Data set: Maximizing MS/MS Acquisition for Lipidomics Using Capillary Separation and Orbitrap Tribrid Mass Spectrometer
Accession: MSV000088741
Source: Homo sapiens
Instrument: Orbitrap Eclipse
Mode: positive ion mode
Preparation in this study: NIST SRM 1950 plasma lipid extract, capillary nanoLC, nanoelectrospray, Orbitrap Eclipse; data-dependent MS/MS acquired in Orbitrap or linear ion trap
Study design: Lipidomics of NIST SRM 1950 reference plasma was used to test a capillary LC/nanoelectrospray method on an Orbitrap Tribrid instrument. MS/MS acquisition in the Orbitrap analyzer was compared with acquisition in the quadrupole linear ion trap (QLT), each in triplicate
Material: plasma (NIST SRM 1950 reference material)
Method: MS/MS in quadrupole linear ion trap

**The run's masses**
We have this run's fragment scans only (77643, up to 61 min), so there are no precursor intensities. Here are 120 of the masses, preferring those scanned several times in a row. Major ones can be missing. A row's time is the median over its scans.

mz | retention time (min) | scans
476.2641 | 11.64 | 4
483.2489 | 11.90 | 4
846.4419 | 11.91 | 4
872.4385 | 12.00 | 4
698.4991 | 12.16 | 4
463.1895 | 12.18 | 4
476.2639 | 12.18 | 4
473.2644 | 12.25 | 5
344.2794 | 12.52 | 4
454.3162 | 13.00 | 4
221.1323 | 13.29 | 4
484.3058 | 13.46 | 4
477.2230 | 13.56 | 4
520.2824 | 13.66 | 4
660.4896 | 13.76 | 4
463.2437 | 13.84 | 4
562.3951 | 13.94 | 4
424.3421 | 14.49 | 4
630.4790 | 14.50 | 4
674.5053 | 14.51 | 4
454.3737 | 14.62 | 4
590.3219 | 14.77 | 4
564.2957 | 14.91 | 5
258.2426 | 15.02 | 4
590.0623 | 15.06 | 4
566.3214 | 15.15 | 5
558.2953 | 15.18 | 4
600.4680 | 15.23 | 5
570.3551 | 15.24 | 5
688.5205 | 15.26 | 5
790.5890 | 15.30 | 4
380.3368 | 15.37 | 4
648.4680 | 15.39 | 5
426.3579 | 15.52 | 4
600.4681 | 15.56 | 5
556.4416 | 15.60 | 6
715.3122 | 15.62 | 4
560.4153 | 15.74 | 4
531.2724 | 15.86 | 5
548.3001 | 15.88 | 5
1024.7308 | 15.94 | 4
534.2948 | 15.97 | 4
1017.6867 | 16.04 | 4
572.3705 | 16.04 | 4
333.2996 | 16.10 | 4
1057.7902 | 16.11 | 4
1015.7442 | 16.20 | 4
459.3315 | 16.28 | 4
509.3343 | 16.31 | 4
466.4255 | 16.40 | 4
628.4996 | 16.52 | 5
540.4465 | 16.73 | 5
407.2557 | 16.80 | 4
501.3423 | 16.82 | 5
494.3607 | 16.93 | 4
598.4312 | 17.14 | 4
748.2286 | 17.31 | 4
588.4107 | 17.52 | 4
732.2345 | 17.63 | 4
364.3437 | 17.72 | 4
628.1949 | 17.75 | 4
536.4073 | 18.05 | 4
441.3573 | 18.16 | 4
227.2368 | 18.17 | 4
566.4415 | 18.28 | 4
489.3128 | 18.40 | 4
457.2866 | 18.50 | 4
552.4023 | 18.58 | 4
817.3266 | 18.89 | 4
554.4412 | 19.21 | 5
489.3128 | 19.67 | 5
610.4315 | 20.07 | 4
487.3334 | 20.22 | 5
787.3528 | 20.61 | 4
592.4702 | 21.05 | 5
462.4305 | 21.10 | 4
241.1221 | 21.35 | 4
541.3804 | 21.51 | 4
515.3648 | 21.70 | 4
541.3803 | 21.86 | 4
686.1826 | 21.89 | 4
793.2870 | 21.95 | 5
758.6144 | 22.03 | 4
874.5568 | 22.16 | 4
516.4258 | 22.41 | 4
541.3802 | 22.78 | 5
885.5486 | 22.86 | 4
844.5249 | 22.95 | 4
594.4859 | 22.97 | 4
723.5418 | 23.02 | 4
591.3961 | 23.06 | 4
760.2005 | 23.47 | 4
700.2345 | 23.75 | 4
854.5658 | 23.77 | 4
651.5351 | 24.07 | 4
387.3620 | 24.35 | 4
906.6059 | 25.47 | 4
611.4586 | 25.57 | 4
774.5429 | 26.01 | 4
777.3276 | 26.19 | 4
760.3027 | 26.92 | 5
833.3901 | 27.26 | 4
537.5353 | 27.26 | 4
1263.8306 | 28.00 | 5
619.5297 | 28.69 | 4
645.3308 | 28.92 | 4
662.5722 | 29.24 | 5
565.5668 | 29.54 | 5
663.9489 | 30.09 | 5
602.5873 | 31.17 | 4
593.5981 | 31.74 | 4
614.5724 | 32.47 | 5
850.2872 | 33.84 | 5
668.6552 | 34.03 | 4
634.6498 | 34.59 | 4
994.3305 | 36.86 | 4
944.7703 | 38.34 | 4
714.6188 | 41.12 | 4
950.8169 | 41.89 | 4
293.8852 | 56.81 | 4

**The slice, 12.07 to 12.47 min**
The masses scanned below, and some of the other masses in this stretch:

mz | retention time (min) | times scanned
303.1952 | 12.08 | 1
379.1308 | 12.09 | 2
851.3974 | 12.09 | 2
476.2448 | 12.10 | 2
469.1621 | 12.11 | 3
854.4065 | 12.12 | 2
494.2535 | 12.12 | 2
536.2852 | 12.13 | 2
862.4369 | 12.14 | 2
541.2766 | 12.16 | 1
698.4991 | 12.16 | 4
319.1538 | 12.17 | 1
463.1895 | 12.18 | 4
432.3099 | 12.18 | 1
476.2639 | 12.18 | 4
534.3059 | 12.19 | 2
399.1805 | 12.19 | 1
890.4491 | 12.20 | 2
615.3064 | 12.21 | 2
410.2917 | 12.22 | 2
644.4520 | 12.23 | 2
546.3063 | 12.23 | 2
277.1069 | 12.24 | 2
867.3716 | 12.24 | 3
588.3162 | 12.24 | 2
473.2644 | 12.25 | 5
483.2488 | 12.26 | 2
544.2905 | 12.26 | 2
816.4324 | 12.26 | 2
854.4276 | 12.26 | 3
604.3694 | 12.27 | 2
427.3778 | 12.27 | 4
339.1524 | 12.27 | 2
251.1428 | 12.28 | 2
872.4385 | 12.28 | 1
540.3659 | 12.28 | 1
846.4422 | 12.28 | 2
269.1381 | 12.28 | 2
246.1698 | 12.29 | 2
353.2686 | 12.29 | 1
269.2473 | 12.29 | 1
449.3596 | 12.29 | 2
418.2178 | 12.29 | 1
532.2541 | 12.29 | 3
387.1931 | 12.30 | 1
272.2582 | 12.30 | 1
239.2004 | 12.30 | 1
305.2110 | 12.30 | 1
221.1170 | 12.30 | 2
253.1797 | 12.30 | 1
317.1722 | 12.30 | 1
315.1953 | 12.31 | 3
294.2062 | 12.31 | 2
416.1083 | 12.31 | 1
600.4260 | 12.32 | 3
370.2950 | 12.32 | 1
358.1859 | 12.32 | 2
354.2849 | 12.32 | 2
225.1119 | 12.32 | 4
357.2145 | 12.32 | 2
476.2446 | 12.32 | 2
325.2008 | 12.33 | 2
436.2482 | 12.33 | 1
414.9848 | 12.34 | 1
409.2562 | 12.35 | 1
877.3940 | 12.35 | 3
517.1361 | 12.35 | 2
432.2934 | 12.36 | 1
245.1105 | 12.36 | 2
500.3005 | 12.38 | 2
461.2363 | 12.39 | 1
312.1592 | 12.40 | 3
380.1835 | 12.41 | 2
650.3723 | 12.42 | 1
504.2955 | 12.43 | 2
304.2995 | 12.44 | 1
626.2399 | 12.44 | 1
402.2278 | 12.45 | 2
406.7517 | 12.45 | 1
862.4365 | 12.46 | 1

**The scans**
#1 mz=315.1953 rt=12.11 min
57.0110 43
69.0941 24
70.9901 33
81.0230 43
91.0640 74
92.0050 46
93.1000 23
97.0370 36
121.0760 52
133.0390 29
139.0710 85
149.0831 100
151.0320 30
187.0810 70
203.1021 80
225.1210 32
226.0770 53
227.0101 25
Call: Not annotated.

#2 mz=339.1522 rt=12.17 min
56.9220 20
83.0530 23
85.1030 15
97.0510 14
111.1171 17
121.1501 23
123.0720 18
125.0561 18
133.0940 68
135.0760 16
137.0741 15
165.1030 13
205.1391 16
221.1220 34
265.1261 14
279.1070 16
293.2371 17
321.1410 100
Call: Precursor loses H2O to 321.1410.

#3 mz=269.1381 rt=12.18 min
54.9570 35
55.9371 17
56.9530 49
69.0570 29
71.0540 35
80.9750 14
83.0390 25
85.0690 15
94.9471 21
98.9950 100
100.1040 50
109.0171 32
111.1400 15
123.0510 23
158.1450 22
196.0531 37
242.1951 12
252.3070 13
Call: Ion formula probably C14H21O5+. This ion alone may not settle the call. Much of the strong signal is not assigned to this ion.

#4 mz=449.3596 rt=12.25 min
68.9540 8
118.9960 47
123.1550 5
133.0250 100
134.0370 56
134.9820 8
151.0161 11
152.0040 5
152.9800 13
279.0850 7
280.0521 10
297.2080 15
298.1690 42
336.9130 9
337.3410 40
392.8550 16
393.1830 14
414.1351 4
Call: Ion formula probably C26H50NaO4+. This ion alone may not settle the call.

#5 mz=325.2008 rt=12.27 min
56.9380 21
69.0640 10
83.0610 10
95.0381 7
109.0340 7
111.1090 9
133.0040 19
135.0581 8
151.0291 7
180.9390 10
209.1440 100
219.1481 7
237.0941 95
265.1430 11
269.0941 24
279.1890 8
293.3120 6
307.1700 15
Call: Ion formula probably C18H29O5+. This scan alone may not settle the call. Much of the strong signal is not assigned to this ion.

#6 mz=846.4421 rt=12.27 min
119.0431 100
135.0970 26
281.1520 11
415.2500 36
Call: Ion formula probably C48H64NO12+. This ion alone may not settle the call. Much of the strong signal is not assigned to this ion.

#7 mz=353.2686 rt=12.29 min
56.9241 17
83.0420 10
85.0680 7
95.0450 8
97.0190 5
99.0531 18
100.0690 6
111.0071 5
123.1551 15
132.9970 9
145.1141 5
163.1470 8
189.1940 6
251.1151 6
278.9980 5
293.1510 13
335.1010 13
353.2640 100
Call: Not annotated.

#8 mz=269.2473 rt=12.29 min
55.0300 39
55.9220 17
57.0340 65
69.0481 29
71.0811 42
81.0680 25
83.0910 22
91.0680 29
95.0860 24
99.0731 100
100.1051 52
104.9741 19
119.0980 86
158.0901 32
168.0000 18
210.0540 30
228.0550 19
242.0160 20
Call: Ion formula probably C17H33O2+. Much of the strong signal is not assigned to this ion.

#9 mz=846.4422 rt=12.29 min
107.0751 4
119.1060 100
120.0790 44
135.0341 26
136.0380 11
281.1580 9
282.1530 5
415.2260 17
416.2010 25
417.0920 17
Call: Ion formula probably C48H64NO12+. This ion alone may not settle the call.
Peak assignments:
- 119.1060: C6H15O2+
- 281.1580: C12H25O7+
- 282.1530: C11H24NO7+
- 415.2260: C28H31O3+
- 416.2010: C30H26NO+

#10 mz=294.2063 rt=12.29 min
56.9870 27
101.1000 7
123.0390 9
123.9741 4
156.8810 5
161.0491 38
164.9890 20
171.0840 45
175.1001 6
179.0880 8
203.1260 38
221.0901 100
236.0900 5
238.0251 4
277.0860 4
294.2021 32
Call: Ion formula probably C17H28NO3+. Much of the strong signal is not assigned to this ion.

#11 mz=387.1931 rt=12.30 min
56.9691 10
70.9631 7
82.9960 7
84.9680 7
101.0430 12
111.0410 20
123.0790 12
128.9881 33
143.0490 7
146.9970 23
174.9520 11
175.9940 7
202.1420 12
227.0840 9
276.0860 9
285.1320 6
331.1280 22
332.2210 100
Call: Ion formula probably C21H27N2O5+. This scan alone may not settle the call. Much of the strong signal is not assigned to this ion.

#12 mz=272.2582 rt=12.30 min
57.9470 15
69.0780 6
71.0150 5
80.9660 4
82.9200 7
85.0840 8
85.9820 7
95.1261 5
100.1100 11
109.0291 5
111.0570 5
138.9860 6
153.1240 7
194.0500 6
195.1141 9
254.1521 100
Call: Ion formula probably C16H34NO2+. Much of the strong signal is not assigned to this ion.

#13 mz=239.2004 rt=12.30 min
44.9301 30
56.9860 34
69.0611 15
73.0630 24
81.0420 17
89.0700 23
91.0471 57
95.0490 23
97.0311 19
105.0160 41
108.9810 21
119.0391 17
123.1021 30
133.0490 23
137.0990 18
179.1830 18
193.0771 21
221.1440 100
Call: Ion formula probably C15H27O2+. Much of the strong signal is not assigned to this ion.

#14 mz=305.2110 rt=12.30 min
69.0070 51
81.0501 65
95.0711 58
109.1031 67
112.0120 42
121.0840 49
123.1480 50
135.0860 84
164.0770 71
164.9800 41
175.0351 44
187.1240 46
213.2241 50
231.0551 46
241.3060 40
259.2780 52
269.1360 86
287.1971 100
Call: Ion formula probably C19H29O3+. Much of the strong signal is not assigned to this ion.

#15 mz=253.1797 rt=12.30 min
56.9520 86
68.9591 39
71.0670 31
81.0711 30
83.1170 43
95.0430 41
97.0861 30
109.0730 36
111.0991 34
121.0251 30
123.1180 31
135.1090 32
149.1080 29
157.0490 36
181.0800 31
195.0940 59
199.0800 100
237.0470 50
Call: Unassigned.

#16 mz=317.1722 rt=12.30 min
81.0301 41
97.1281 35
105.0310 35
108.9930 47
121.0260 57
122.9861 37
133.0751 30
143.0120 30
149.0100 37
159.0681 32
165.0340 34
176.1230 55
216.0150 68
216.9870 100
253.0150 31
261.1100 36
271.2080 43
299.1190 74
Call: Unknown.

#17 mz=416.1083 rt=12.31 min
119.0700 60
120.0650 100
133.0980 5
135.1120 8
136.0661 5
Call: Not annotated.

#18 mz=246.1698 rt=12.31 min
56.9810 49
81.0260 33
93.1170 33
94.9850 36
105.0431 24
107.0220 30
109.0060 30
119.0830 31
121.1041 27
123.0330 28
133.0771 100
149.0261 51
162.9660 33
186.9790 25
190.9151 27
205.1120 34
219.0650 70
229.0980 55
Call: Ion formula probably C12H24NO4+. Much of the strong signal is not assigned to this ion.

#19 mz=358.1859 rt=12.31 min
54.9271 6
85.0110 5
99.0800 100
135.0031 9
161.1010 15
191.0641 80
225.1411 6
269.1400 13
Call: Likely formula C17H24O7 ([M+NH4]+, ion C17H28NO7+). This scan alone may not settle the call.
Peak assignments:
- 99.0800: C6H11O+
- 269.1400: C17H19NO2+•

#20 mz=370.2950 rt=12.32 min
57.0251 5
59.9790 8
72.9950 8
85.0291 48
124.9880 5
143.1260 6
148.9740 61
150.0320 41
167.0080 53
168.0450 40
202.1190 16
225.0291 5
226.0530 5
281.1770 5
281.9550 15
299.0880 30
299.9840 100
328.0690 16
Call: Ion formula probably C21H40NO4+. Much of the strong signal is not assigned to this ion.

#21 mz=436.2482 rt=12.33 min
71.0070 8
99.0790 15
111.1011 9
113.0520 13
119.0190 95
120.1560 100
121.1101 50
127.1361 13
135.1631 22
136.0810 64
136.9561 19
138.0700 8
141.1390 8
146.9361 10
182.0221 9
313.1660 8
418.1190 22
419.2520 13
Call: Ion formula probably C27H34NO4+. Much of the strong signal is not assigned to this ion.

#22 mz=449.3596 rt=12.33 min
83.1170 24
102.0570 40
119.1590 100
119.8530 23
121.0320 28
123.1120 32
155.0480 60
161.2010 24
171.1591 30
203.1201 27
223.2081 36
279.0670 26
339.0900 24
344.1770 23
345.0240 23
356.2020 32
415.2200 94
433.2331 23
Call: The ion is C26H50NaO4+. This ion alone may not settle the call. Much of the strong signal is not assigned to this ion.

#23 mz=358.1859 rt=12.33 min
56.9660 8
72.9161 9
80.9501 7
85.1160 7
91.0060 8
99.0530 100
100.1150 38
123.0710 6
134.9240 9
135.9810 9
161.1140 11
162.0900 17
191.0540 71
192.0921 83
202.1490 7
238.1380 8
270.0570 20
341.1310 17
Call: The ion is C17H28NO7+. This scan alone may not settle the call.

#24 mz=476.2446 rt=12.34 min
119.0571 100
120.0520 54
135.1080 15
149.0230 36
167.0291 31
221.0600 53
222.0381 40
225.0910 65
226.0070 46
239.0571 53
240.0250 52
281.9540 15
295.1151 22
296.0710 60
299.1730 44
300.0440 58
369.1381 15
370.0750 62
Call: Reads as siloxane background ion. This scan alone may not settle the call.

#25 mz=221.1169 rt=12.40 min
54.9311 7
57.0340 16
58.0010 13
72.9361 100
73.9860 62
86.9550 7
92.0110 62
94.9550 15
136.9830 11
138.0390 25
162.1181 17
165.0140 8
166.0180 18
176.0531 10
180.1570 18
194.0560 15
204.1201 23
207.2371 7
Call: Ion formula probably C13H17O3+. This scan alone may not settle the call. Much of the strong signal is not assigned to this ion.

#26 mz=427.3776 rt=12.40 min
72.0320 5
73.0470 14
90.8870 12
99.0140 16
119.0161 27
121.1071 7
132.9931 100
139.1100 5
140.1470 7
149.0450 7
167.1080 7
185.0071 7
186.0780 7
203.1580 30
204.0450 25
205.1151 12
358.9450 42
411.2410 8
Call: The ion is C26H51O4+. This scan alone may not settle the call. Much of the strong signal is not assigned to this ion.

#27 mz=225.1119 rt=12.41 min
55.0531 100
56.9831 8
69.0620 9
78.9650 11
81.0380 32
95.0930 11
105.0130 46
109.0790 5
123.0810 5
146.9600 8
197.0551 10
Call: The ion is C12H17O4+. This scan alone may not settle the call.

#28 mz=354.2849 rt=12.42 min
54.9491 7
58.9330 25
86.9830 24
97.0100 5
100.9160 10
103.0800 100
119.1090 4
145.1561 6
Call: The ion is C17H40NO6+. This scan alone may not settle the call. Much of the strong signal is not assigned to this ion.

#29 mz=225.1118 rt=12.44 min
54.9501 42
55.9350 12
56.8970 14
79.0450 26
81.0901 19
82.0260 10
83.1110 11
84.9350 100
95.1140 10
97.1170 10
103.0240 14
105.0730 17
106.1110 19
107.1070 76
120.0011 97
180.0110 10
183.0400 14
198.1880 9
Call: The ion is C12H17O4+. This scan alone may not settle the call. Much of the strong signal is not assigned to this ion.

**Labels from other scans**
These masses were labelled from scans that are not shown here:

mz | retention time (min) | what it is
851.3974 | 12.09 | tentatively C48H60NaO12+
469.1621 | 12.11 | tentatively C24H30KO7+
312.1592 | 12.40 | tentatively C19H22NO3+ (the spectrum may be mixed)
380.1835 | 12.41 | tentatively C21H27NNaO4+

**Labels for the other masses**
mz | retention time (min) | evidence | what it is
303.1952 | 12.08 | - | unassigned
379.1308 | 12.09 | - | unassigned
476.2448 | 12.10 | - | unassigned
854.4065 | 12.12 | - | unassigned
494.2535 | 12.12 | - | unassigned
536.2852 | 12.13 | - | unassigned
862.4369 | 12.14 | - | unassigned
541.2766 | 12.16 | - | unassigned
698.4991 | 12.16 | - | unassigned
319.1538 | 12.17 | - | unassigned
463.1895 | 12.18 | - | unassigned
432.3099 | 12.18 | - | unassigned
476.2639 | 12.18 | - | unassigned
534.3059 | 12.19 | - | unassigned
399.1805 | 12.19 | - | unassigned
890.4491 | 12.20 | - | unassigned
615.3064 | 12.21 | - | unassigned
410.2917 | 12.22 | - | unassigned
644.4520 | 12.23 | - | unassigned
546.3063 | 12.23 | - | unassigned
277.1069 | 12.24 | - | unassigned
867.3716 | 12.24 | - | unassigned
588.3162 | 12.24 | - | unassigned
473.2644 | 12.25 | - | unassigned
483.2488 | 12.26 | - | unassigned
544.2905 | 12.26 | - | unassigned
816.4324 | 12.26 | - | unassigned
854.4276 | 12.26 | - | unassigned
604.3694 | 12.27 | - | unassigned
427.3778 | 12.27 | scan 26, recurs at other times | probably C26H51O4+ (the spectrum may be mixed) (perhaps background, or a peak's tail)
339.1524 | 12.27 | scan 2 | unassigned
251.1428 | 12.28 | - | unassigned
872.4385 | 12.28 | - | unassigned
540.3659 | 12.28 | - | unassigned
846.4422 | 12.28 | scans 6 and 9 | tentatively C48H64NO12+ (the spectrum may be mixed)
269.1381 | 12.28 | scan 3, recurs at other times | tentatively C14H21O5+ (the spectrum may be mixed) (perhaps background, or a peak's tail)
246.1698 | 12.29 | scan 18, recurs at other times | tentatively C12H24NO4+ (the spectrum may be mixed) (perhaps background, or a peak's tail)
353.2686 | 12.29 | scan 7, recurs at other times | unassigned (perhaps background, or a peak's tail)
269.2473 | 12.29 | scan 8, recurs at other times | tentatively C17H33O2+ (the spectrum may be mixed) (perhaps background, or a peak's tail)
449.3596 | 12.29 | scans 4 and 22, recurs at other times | tentatively C26H50NaO4+ (perhaps background, or a peak's tail)
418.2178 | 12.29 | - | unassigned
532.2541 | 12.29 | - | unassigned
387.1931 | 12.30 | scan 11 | tentatively C21H27N2O5+ (the spectrum may be mixed)
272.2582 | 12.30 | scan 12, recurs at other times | tentatively C16H34NO2+ (the spectrum may be mixed) (perhaps background, or a peak's tail)
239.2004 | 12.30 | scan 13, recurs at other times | tentatively C15H27O2+ (the spectrum may be mixed) (perhaps background, or a peak's tail)
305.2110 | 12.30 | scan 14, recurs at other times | tentatively C19H29O3+ (the spectrum may be mixed) (perhaps background, or a peak's tail)
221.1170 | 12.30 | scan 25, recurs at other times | tentatively C13H17O3+ (the spectrum may be mixed) (perhaps background, or a peak's tail)
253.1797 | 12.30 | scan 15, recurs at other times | unassigned (perhaps background, or a peak's tail)
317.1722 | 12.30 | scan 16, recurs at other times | unassigned (perhaps background, or a peak's tail)
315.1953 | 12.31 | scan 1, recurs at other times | unassigned (perhaps background, or a peak's tail)
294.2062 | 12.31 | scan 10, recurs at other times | tentatively C17H28NO3+ (the spectrum may be mixed) (perhaps background, or a peak's tail)
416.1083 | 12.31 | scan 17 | unassigned
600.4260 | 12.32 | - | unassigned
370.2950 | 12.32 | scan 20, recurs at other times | tentatively C21H40NO4+ (the spectrum may be mixed) (perhaps background, or a peak's tail)
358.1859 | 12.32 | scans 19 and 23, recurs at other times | probably C17H24O7 [M+NH4]+ (perhaps background, or a peak's tail)
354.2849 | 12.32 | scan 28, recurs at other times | probably C17H40NO6+ (the spectrum may be mixed) (perhaps background, or a peak's tail)
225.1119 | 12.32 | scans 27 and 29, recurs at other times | probably C12H17O4+ (perhaps background, or a peak's tail)
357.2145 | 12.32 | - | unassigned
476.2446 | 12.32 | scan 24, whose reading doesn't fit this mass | unassigned
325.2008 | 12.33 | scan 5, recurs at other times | tentatively C18H29O5+ (the spectrum may be mixed) (perhaps background, or a peak's tail)
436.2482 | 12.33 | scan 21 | tentatively C27H34NO4+ (the spectrum may be mixed)
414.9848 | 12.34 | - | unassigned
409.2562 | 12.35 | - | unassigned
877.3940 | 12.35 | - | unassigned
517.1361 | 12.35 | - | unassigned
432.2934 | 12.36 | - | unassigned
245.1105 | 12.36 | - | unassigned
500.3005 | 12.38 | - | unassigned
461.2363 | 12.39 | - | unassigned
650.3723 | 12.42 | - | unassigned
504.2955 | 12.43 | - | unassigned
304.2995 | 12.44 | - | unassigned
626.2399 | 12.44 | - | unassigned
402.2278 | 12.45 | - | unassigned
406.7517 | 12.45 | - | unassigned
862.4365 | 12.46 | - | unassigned